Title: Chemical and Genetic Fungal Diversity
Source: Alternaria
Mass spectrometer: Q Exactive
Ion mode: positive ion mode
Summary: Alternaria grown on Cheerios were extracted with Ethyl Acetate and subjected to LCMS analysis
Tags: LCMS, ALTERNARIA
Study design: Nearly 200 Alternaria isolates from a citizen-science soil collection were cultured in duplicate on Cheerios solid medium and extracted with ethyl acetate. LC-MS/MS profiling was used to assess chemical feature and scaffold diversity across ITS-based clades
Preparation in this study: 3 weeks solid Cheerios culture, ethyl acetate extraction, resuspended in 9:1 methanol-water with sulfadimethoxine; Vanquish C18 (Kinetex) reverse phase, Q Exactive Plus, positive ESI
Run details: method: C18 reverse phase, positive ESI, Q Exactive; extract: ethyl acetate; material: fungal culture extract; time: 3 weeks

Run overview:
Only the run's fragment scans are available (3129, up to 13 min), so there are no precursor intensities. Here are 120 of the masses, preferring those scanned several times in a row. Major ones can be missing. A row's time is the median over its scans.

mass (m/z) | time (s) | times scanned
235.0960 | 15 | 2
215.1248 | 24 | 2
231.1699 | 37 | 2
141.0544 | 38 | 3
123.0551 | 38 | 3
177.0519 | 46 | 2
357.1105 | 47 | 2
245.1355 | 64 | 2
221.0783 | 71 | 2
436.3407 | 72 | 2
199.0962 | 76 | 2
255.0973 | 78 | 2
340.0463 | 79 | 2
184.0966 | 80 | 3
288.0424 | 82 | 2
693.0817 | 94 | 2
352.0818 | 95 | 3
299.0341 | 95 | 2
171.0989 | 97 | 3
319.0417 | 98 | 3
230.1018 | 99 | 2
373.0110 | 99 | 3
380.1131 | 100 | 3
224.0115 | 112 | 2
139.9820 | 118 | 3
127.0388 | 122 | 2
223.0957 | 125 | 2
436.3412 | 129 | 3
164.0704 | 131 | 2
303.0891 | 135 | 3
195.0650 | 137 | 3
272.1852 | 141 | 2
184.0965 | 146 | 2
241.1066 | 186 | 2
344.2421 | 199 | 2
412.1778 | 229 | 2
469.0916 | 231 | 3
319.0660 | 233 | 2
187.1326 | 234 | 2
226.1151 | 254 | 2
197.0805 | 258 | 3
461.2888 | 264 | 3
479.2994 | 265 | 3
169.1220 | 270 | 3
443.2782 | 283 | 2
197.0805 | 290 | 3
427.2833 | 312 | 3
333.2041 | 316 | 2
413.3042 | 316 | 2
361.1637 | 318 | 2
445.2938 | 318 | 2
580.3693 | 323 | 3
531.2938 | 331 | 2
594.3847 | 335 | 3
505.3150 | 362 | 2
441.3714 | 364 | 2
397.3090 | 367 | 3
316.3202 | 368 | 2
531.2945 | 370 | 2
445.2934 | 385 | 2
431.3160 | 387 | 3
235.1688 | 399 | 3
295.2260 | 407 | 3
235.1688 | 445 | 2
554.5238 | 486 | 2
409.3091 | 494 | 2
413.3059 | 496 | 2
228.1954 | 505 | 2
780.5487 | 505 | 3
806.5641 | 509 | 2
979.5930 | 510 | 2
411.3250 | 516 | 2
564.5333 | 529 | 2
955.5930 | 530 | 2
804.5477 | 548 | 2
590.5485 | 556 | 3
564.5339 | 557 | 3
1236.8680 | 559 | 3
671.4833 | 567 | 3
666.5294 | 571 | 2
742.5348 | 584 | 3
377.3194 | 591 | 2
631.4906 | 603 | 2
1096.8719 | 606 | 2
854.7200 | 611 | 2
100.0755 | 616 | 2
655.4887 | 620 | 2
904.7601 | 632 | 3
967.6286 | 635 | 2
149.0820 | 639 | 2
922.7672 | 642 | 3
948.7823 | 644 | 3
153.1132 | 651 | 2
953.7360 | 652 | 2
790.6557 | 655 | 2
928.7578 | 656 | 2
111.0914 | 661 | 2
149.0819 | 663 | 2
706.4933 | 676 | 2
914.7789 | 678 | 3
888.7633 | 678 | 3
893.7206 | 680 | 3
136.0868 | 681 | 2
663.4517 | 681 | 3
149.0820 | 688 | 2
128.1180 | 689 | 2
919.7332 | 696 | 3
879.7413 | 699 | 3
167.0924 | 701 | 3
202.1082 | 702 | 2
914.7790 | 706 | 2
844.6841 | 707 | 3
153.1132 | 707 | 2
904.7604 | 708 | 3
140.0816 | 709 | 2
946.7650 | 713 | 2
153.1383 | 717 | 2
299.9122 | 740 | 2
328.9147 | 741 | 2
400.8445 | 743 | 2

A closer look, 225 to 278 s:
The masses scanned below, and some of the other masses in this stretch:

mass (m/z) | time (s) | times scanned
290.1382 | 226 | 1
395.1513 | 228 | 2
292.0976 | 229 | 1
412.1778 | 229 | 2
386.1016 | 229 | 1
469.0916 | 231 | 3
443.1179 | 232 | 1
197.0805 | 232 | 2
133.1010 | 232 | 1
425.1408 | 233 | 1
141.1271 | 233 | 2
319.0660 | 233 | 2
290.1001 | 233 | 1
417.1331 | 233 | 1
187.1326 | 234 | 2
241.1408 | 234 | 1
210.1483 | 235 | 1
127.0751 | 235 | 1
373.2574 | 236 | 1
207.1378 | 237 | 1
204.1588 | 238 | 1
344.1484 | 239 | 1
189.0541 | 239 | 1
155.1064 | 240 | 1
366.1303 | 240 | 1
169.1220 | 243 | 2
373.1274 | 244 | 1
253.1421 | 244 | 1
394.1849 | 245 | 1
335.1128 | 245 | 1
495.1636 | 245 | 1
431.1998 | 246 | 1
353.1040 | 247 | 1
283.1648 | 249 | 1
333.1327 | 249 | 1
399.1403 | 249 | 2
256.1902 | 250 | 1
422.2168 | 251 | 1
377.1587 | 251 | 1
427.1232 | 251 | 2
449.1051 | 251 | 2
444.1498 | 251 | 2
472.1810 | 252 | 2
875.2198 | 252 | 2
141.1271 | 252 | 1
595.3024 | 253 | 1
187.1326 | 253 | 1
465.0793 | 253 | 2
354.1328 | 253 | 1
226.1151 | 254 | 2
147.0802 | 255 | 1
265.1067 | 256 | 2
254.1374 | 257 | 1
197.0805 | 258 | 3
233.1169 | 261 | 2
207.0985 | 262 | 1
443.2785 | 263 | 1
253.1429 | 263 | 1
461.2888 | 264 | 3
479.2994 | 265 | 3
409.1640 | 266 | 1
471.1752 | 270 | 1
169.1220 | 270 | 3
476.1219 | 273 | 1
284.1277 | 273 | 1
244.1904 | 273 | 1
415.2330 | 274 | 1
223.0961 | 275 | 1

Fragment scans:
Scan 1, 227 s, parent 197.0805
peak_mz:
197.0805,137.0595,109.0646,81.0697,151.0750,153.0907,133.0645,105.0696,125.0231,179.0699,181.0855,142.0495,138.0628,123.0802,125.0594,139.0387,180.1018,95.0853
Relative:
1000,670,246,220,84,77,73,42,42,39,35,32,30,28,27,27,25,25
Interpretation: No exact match. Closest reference: Terrein, CCCC1CC(=O)C(=O)C1=O ([M+H]+ 155.0703), shifted by +42.0106 (+C2H2O). Formula C10H12O4, [M+H]+. The scaffold is a hypothesis.
Fragment ions: 81.0697 = C6H9+; 109.0646 = C7H9O+ (C3H4O3 lost); 123.0802 = C8H11O+ (C2H2O3 lost); 133.0645 = C9H9O+ (CH2O2 + H2O lost); 137.0595 = C8H9O2+ (C2H4O2 lost); 151.0750 = C9H11O2+ (CH2O2 lost); 179.0699 = C10H11O3+ (H2O lost); 197.0805 = precursor

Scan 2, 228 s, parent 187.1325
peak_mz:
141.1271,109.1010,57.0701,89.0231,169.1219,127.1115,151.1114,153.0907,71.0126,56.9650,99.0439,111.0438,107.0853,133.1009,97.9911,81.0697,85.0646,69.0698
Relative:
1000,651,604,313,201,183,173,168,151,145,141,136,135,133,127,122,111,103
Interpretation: Likely formula C10H18O3 ([M+H]+, ion C10H19O3+). (p = 0.97).
Fragment ions: 57.0701 = C4H9+; 69.0698 = C5H9+; 71.0126 = C3H3O2+; 81.0697 = C6H9+; 85.0646 = C5H9O+; 89.0231 = C3H5O3+ (C7H14 lost); 99.0439 = C5H7O2+ (C5H12O lost); 107.0853 = C8H11+; 109.1010 = C8H13+ (C2H6O3 lost); 127.1115 = C8H15O+ (C2H4O2 lost); 133.1009 = C10H13+ (3 H2O lost); 141.1271 = C9H17O+ (CH2O2 lost); 151.1114 = C10H15O+ (2 H2O lost); 153.0907 = C9H13O2+; 169.1219 = C10H17O2+ (H2O lost)

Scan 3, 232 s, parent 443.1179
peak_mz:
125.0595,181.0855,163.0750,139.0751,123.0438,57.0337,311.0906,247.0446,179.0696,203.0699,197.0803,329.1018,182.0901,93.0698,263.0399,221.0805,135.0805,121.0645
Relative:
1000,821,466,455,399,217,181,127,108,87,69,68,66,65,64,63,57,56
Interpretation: Level 4: C19H23O12+.
Fragment ions: 57.0337 = C3H5O+; 93.0698 = C7H9+; 121.0645 = C8H9O+; 123.0438 = C7H7O2+; 125.0595 = C7H9O2+; 135.0805 = C9H11O+; 139.0751 = C8H11O2+; 163.0750 = C10H11O2+; 179.0696 = C10H11O3+; 181.0855 = C10H13O3+; 197.0803 = C10H13O4+; 203.0699 = C12H11O3+; 221.0805 = C12H13O4+; 247.0446 = C9H11O8+; 263.0399 = C9H11O9+; 311.0906 = C18H15O5+; 329.1018 = C18H17O6+

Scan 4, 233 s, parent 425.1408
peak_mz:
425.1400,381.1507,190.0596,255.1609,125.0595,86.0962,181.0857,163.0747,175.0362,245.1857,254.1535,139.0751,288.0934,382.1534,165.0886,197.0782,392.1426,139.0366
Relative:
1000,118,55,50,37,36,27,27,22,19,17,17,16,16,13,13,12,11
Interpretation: Neutral losses: CO2 to 381.1507. Low-mass fragments fit 125.0595 C7H9O2+, 86.0962 C5H12N+.

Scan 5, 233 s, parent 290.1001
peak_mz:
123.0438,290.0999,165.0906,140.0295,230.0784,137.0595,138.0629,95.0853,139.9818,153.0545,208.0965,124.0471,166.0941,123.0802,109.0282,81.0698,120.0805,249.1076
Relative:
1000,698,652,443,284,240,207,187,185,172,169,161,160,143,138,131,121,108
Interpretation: Best ion formula, uncertain: C13H17NNaO5+. This scan alone may not settle the call. (p = 0.82).
Fragment ions: 81.0698 = C6H9+; 95.0853 = C7H11+; 109.0282 = C6H5O2+; 120.0805 = C8H10N+; 123.0438 = C7H7O2+; 123.0802 = C8H11O+; 137.0595 = C8H9O2+; 153.0545 = C8H9O3+; 165.0906 = C10H13O2+; 208.0965 = C11H14NO3+ (C2H3NaO2 lost); 230.0784 = C11H13NNaO3+ (C2H4O2 lost); 290.0999 = precursor

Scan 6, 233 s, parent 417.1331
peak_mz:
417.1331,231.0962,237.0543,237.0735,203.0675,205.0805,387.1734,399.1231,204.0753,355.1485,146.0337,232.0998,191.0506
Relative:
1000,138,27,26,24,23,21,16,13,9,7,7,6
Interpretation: Best ion formula, uncertain: C20H26NaO6S+. This ion alone may not settle the call.

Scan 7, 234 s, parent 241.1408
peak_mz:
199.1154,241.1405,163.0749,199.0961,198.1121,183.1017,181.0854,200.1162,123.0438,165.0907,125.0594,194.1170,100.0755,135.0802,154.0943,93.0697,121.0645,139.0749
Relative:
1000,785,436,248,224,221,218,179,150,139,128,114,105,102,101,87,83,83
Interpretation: Unassigned.

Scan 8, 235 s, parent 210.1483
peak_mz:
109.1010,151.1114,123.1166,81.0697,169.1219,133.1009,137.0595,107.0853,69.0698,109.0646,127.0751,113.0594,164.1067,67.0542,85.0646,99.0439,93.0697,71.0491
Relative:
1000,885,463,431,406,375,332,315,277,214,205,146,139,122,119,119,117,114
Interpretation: Best ion formula, uncertain: C12H20NO2+. (p = 0.69).
Fragment ions: 67.0542 = C5H7+; 69.0698 = C5H9+; 71.0491 = C4H7O+; 81.0697 = C6H9+; 85.0646 = C5H9O+; 93.0697 = C7H9+; 99.0439 = C5H7O2+; 107.0853 = C8H11+; 109.0646 = C7H9O+; 109.1010 = C8H13+; 113.0594 = C6H9O2+ (C6H11N lost); 123.1166 = C9H15+ (C3H5NO2 lost); 127.0751 = C7H11O2+ (C5H9N lost); 133.1009 = C10H13+ (C2H7NO2 lost); 137.0595 = C8H9O2+ (C4H11N lost); 151.1114 = C10H15O+ (C2H5NO lost); 164.1067 = C10H14NO+ (C2H6O lost); 169.1219 = C10H17O2+ (C2H3N lost)

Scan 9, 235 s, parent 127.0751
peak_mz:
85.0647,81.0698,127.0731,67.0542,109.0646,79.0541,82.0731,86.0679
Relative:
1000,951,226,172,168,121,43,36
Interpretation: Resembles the [M+H]+ spectrum of Benzyl alcohol (OCc1ccccc1, m/z 109.0648); the precursor differs by +H2O. That gives C7H11O2+. Reads as water added: a hydrated form, or a less dehydrated ion of the same compound. The link is tentative.
Fragment ions: 67.0542 = C5H7+ (C2H4O2 lost); 79.0541 = C6H7+ (CH4O2 lost); 81.0698 = C6H9+ (CH2O2 lost); 85.0647 = C5H9O+ (C2H2O lost); 109.0646 = C7H9O+ (H2O lost)

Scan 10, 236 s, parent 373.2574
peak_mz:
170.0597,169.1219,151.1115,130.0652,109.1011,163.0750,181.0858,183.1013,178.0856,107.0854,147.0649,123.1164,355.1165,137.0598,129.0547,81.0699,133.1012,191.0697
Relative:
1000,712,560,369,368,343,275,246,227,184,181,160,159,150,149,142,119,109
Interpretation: Best ion formula, uncertain: C20H37O6+. (p = 0.76).
Fragment ions: 81.0699 = C6H9+; 107.0854 = C8H11+; 109.1011 = C8H13+; 123.1164 = C9H15+; 129.0547 = C6H9O3+; 133.1012 = C10H13+; 137.0598 = C8H9O2+; 147.0649 = C6H11O4+; 151.1115 = C10H15O+; 163.0750 = C10H11O2+; 169.1219 = C10H17O2+; 181.0858 = C10H13O3+; 183.1013 = C10H15O3+; 191.0697 = C11H11O3+

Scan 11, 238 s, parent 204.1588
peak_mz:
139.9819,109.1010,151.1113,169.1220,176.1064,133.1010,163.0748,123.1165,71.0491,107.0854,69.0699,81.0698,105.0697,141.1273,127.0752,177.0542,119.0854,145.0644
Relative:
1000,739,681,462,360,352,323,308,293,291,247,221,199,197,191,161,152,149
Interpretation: Best ion formula, uncertain: C10H22NO3+. (p = 0.54).
Fragment ions: 69.0699 = C5H9+; 71.0491 = C4H7O+; 81.0698 = C6H9+; 105.0697 = C8H9+; 107.0854 = C8H11+; 109.1010 = C8H13+; 119.0854 = C9H11+; 123.1165 = C9H15+; 127.0752 = C7H11O2+; 133.1010 = C10H13+; 141.1273 = C9H17O+ (CH5NO2 lost); 151.1113 = C10H15O+ (2 H2O + NH3 lost); 169.1220 = C10H17O2+ (H2O + NH3 lost)

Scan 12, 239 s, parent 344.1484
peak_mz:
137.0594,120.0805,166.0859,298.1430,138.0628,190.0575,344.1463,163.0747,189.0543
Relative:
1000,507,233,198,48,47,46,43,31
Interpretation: Likely formula C19H21NO5 ([M+H]+, ion C19H22NO5+). (p = 0.98). Likely class: Carboxylic acids and derivatives.
Fragment ions: 120.0805 = C8H10N+; 137.0594 = C8H9O2+; 163.0747 = C10H11O2+; 166.0859 = C9H12NO2+; 298.1430 = C18H20NO3+ (CH2O2 lost); 344.1463 = precursor

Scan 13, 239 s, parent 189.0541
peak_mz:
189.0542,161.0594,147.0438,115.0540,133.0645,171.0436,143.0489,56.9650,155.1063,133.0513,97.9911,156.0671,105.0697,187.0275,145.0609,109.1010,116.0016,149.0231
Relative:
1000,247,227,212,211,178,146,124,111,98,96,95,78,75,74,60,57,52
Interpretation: Ion formula C11H9O3+; adduct and structure open. (p = 1.00).
Fragment ions: 105.0697 = C8H9+ (C3O3 lost); 115.0540 = C9H7+ (C2H2O3 lost); 133.0645 = C9H9O+ (C2O2 lost); 143.0489 = C10H7O+ (CH2O2 lost); 147.0438 = C9H7O2+ (C2H2O lost); 149.0231 = C8H5O3+ (C3H4 lost); 161.0594 = C10H9O2+ (CO lost); 171.0436 = C11H7O2+ (H2O lost); 189.0542 = precursor

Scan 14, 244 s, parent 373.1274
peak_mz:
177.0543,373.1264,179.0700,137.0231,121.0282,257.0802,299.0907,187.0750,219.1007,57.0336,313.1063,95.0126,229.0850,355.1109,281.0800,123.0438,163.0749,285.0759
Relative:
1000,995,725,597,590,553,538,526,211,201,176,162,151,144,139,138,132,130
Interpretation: Best ion formula, uncertain: C20H21O7+. (p = 0.70).
Fragment ions: 57.0336 = C3H5O+; 95.0126 = C5H3O2+; 121.0282 = C7H5O2+; 123.0438 = C7H7O2+; 137.0231 = C7H5O3+; 163.0749 = C10H11O2+; 177.0543 = C10H9O3+; 179.0700 = C10H11O3+; 187.0750 = C12H11O2+; 219.1007 = C13H15O3+; 229.0850 = C14H13O3+; 257.0802 = C15H13O4+; 281.0800 = C17H13O4+ (C3H8O3 lost); 285.0759 = C16H13O5+ (C4H8O2 lost); 299.0907 = C17H15O5+ (C3H6O2 lost); 313.1063 = C18H17O5+ (C2H4O2 lost); 373.1264 = precursor

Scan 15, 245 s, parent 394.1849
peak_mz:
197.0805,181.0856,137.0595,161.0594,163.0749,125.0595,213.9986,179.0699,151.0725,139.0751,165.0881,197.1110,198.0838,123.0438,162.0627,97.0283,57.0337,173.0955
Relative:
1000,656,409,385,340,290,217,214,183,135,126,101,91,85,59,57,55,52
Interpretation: Ion formula C20H28NO7+; adduct and structure open. (p = 0.95).
Fragment ions: 57.0337 = C3H5O+; 97.0283 = C5H5O2+; 123.0438 = C7H7O2+; 125.0595 = C7H9O2+; 137.0595 = C8H9O2+; 139.0751 = C8H11O2+; 161.0594 = C10H9O2+; 163.0749 = C10H11O2+; 173.0955 = C12H13O+; 179.0699 = C10H11O3+; 181.0856 = C10H13O3+; 197.0805 = C10H13O4+; 213.9986 = C7H4NO7+

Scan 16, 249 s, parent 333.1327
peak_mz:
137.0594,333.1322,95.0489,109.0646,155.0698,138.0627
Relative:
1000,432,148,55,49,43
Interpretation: Likely formula C18H20O6 ([M+H]+, ion C18H21O6+). (p = 0.83).
Fragment ions: 95.0489 = C6H7O+; 109.0646 = C7H9O+; 137.0594 = C8H9O2+; 155.0698 = C8H11O3+; 333.1322 = precursor

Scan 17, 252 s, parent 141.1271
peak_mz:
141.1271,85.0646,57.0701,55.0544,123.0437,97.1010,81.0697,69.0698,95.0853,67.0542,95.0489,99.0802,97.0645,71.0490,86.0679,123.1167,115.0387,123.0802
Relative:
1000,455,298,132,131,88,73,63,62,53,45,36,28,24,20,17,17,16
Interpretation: Ion formula C9H17O+; adduct and structure open. (p = 1.00).
Fragment ions: 55.0544 = C4H7+ (C5H10O lost); 57.0701 = C4H9+ (C5H8O lost); 67.0542 = C5H7+ (C4H10O lost); 69.0698 = C5H9+ (C4H8O lost); 71.0490 = C4H7O+ (C5H10 lost); 81.0697 = C6H9+ (C3H8O lost); 85.0646 = C5H9O+ (C4H8 lost); 95.0853 = C7H11+ (C2H6O lost); 97.0645 = C6H9O+ (C3H8 lost); 97.1010 = C7H13+ (C2H4O lost); 99.0802 = C6H11O+ (C3H6 lost); 141.1271 = precursor

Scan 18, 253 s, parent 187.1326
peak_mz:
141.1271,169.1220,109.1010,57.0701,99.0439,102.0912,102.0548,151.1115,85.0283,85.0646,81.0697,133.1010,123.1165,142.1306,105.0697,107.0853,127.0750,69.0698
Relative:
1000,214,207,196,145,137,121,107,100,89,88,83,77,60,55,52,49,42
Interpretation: Likely formula C10H18O3 ([M+H]+, ion C10H19O3+). (p = 0.97).
Fragment ions: 57.0701 = C4H9+; 69.0698 = C5H9+; 81.0697 = C6H9+; 85.0283 = C4H5O2+; 85.0646 = C5H9O+; 99.0439 = C5H7O2+ (C5H12O lost); 105.0697 = C8H9+; 107.0853 = C8H11+; 109.1010 = C8H13+ (C2H6O3 lost); 123.1165 = C9H15+ (CH2O2 + H2O lost); 127.0750 = C7H11O2+ (C3H8O lost); 133.1010 = C10H13+ (3 H2O lost); 141.1271 = C9H17O+ (CH2O2 lost); 151.1115 = C10H15O+ (2 H2O lost); 169.1220 = C10H17O2+ (H2O lost)

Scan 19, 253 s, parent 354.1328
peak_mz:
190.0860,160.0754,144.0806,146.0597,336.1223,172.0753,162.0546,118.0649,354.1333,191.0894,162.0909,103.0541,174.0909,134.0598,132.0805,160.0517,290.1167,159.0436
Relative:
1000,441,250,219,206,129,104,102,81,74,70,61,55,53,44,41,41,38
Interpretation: Ion formula C20H20NO5+; adduct and structure open. (p = 0.99).
Fragment ions: 103.0541 = C8H7+; 118.0649 = C8H8N+; 132.0805 = C9H10N+; 134.0598 = C8H8NO+; 144.0806 = C10H10N+; 146.0597 = C9H8NO+; 160.0754 = C10H10NO+; 162.0546 = C9H8NO2+; 162.0909 = C10H12NO+; 172.0753 = C11H10NO+; 174.0909 = C11H12NO+; 190.0860 = C11H12NO2+; 290.1167 = C19H16NO2+ (CH2O2 + H2O lost); 336.1223 = C20H18NO4+ (H2O lost); 354.1333 = precursor

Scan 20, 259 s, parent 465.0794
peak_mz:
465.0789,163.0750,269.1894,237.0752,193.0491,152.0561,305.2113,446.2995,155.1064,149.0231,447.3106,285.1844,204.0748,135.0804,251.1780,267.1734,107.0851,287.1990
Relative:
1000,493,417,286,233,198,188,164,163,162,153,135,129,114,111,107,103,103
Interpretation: Low-mass fragments fit 155.1064 C9H15O2+, 135.0804 C9H11O+, 107.0851 C8H11+.

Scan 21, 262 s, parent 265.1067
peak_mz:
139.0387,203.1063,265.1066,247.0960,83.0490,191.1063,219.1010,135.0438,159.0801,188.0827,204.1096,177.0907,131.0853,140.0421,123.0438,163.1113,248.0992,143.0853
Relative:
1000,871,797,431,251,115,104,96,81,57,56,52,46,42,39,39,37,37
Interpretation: Ion formula C14H17O5+; adduct and structure open. (p = 1.00).
Fragment ions: 83.0490 = C5H7O+; 131.0853 = C10H11+; 135.0438 = C8H7O2+; 139.0387 = C7H7O3+; 159.0801 = C11H11O+; 177.0907 = C11H13O2+ (C3H4O3 lost); 191.1063 = C12H15O2+ (C2H2O3 lost); 203.1063 = C13H15O2+ (CH2O3 lost); 219.1010 = C13H15O3+ (CH2O2 lost); 247.0960 = C14H15O4+ (H2O lost); 265.1066 = precursor

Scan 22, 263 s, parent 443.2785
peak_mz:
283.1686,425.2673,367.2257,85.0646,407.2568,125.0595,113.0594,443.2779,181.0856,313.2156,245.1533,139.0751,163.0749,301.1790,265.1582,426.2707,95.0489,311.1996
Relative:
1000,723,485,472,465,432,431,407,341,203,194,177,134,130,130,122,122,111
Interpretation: Ion formula C27H39O5+; adduct and structure open. (p = 1.00).
Fragment ions: 85.0646 = C5H9O+; 95.0489 = C6H7O+; 113.0594 = C6H9O2+; 125.0595 = C7H9O2+; 139.0751 = C8H11O2+; 163.0749 = C10H11O2+; 181.0856 = C10H13O3+; 245.1533 = C16H21O2+; 265.1582 = C19H21O+; 283.1686 = C19H23O2+; 301.1790 = C19H25O3+; 311.1996 = C21H27O2+; 313.2156 = C21H29O2+; 367.2257 = C24H31O3+ (C3H8O2 lost); 407.2568 = C27H35O3+ (2 H2O lost); 425.2673 = C27H37O4+ (H2O lost); 443.2779 = precursor

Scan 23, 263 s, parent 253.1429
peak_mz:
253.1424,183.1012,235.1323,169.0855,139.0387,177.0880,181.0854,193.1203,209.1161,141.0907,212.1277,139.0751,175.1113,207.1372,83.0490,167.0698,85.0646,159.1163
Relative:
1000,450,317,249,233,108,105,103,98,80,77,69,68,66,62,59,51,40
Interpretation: Likely formula C14H20O4 ([M+H]+, ion C14H21O4+). (p = 0.95).
Fragment ions: 83.0490 = C5H7O+; 85.0646 = C5H9O+; 139.0387 = C7H7O3+; 139.0751 = C8H11O2+; 141.0907 = C8H13O2+; 159.1163 = C12H15+ (C2H6O4 lost); 167.0698 = C9H11O3+ (C5H10O lost); 169.0855 = C9H13O3+ (C5H8O lost); 175.1113 = C12H15O+ (C2H6O3 lost); 181.0854 = C10H13O3+ (C4H8O lost); 183.1012 = C10H15O3+ (C4H6O lost); 207.1372 = C13H19O2+ (CH2O2 lost); 209.1161 = C12H17O3+ (C2H4O lost); 235.1323 = C14H19O3+ (H2O lost); 253.1424 = precursor

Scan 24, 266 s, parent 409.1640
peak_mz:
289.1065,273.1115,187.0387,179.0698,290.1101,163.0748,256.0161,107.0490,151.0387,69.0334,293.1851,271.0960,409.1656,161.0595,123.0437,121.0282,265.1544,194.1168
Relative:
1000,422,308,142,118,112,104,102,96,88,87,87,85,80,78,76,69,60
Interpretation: Likely formula C24H24O6 ([M+H]+, ion C24H25O6+). This scan alone may not settle the call. (p = 0.75).
Fragment ions: 69.0334 = C4H5O+; 107.0490 = C7H7O+; 121.0282 = C7H5O2+; 123.0437 = C7H7O2+; 151.0387 = C8H7O3+; 161.0595 = C10H9O2+; 163.0748 = C10H11O2+; 179.0698 = C10H11O3+; 187.0387 = C11H7O3+; 271.0960 = C16H15O4+; 273.1115 = C16H17O4+; 289.1065 = C16H17O5+; 409.1656 = precursor

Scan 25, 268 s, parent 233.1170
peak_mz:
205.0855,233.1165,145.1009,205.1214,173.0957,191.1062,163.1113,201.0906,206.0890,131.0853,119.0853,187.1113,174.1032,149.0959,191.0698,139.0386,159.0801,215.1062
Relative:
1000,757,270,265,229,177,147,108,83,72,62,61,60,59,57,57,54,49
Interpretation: Ion formula C14H17O3+; adduct and structure open. May be an in-source fragment. (p = 1.00).
Fragment ions: 119.0853 = C9H11+; 131.0853 = C10H11+; 139.0386 = C7H7O3+ (C7H10 lost); 145.1009 = C11H13+ (C3H4O3 lost); 149.0959 = C10H13O+ (C4H4O2 lost); 159.0801 = C11H11O+ (C3H6O2 lost); 163.1113 = C11H15O+ (C3H2O2 lost); 173.0957 = C12H13O+ (C2H4O2 lost); 187.1113 = C13H15O+ (CH2O2 lost); 191.0698 = C11H11O3+ (C3H6 lost); 191.1062 = C12H15O2+ (C2H2O lost); 201.0906 = C13H13O2+ (CH4O lost); 205.0855 = C12H13O3+ (C2H4 lost); 205.1214 = C13H17O2+ (CO lost); 215.1062 = C14H15O2+ (H2O lost); 233.1165 = precursor

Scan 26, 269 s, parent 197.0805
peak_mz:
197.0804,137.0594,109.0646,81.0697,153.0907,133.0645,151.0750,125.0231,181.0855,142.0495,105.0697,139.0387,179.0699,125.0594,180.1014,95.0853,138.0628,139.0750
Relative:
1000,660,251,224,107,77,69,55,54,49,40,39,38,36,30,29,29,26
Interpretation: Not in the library, but it fragments like Terrein (CCCC1CC(=O)C(=O)C1=O) offset by +42.0106 = +C2H2O. Ion C10H13O4+, neutral C10H12O4. The formula is firmer than the structure.
Fragment ions: 81.0697 = C6H9+; 109.0646 = C7H9O+ (C3H4O3 lost); 133.0645 = C9H9O+ (CH2O2 + H2O lost); 137.0594 = C8H9O2+ (C2H4O2 lost); 151.0750 = C9H11O2+ (CH2O2 lost); 179.0699 = C10H11O3+ (H2O lost); 197.0804 = precursor

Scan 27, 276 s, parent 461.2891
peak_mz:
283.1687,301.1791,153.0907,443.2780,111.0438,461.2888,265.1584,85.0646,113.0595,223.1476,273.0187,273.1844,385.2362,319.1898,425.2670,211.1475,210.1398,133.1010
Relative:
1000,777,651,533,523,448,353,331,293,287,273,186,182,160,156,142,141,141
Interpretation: Ion formula C27H41O6+; adduct and structure open. (p = 1.00).
Fragment ions: 85.0646 = C5H9O+; 111.0438 = C6H7O2+; 113.0595 = C6H9O2+; 133.1010 = C10H13+; 153.0907 = C9H13O2+; 210.1398 = C16H18+•; 211.1475 = C16H19+; 223.1476 = C17H19+; 273.1844 = C18H25O2+; 283.1687 = C19H23O2+; 301.1791 = C19H25O3+; 319.1898 = C19H27O4+; 385.2362 = C24H33O4+ (C3H8O2 lost); 425.2670 = C27H37O4+ (2 H2O lost); 443.2780 = C27H39O5+ (H2O lost); 461.2888 = precursor

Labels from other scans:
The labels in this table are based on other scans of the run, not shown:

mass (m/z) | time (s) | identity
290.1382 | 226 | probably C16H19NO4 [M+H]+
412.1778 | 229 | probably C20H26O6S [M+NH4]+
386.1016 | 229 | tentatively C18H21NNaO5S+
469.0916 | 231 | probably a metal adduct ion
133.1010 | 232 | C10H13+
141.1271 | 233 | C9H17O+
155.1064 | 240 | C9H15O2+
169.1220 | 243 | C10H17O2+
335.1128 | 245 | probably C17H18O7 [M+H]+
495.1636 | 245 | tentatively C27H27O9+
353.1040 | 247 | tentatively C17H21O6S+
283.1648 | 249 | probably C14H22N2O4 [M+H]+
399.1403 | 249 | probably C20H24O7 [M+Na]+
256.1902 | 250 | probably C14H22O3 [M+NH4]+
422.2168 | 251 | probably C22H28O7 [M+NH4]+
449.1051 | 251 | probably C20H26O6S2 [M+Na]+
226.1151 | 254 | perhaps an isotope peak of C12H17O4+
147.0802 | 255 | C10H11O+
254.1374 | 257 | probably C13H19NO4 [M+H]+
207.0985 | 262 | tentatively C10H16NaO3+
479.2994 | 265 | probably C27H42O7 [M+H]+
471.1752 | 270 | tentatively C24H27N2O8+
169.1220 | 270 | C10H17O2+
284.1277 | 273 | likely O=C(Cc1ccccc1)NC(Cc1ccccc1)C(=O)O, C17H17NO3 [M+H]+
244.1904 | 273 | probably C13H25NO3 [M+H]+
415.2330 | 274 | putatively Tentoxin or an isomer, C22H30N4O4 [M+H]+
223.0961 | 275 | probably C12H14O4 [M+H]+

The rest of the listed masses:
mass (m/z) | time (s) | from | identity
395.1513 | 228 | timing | probably [M+H]+ of the molecule that gives 412.1778 (C20H26O6S)
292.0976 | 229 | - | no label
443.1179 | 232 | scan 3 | C19H23O12+
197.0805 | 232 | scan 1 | probably C10H12O4 [M+H]+
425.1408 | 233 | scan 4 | no label
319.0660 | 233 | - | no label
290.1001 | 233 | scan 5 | tentatively C13H17NNaO5+
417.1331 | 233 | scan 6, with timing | probably [M+Na]+ of the molecule that gives 412.1778 (C20H26O6S)
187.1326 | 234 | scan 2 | probably C10H18O3 [M+H]+
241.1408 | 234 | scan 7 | no label
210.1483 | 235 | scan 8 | tentatively C12H20NO2+
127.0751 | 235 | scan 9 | C7H11O2+
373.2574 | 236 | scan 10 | tentatively C20H37O6+
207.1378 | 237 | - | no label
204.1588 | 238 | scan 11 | tentatively C10H22NO3+
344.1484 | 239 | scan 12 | probably C19H21NO5 [M+H]+
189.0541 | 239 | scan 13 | C11H9O3+
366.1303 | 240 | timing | probably [M+Na]+ of the molecule that gives 344.1484 (C19H21NO5)
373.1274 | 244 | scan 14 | tentatively C20H21O7+
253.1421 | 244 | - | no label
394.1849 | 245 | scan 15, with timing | probably [M+NH4]+ of the molecule that gives 399.1403 (C20H24O7)
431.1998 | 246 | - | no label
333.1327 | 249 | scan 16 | probably C18H20O6 [M+H]+
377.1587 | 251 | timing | probably [M+H]+ of the molecule that gives 399.1403 (C20H24O7)
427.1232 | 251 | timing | probably [M+H]+ of the molecule that gives 449.1051 (C20H26O6S2)
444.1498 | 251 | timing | probably [M+NH4]+ of the molecule that gives 449.1051 (C20H26O6S2)
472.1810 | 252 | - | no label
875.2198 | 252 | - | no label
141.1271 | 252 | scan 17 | C9H17O+
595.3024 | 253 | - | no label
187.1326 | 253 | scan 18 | probably C10H18O3 [M+H]+
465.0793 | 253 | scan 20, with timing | probably [M+K]+ of the molecule that gives 449.1051 (C20H26O6S2)
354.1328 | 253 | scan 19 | C20H20NO5+
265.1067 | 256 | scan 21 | C14H17O5+
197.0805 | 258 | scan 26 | C10H13O4+
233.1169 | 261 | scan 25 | C14H17O3+
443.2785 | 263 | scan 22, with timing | probably [M+H-2H2O]+ of the molecule that gives 479.2994 (C27H42O7)
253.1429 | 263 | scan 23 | probably C14H20O4 [M+H]+
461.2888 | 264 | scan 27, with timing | probably [M+H-H2O]+ of the molecule that gives 479.2994 (C27H42O7)
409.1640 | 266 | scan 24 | probably C24H24O6 [M+H]+
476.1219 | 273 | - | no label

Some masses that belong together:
- At 229 s, 3 masses probably come from one molecule, C20H26O6S: 412.1778 [M+NH4]+, 395.1513 [M+H]+ and 417.1331 [M+Na]+.
- At 239 s, 2 masses probably come from one molecule, C19H21NO5: 344.1484 [M+H]+ and 366.1303 [M+Na]+.
- At 249 s, 3 masses probably come from one molecule, C20H24O7: 399.1403 [M+Na]+, 377.1587 [M+H]+ and 394.1849 [M+NH4]+.
- At 251 s, 4 masses probably come from one molecule, C20H26O6S2: 449.1051 [M+Na]+, 427.1232 [M+H]+, 444.1498 [M+NH4]+ and 465.0793 [M+K]+.
- At 265 s, 3 masses probably come from one molecule, C27H42O7: 479.2994 [M+H]+, 461.2888 [M+H-H2O]+ and 443.2785 [M+H-2H2O]+.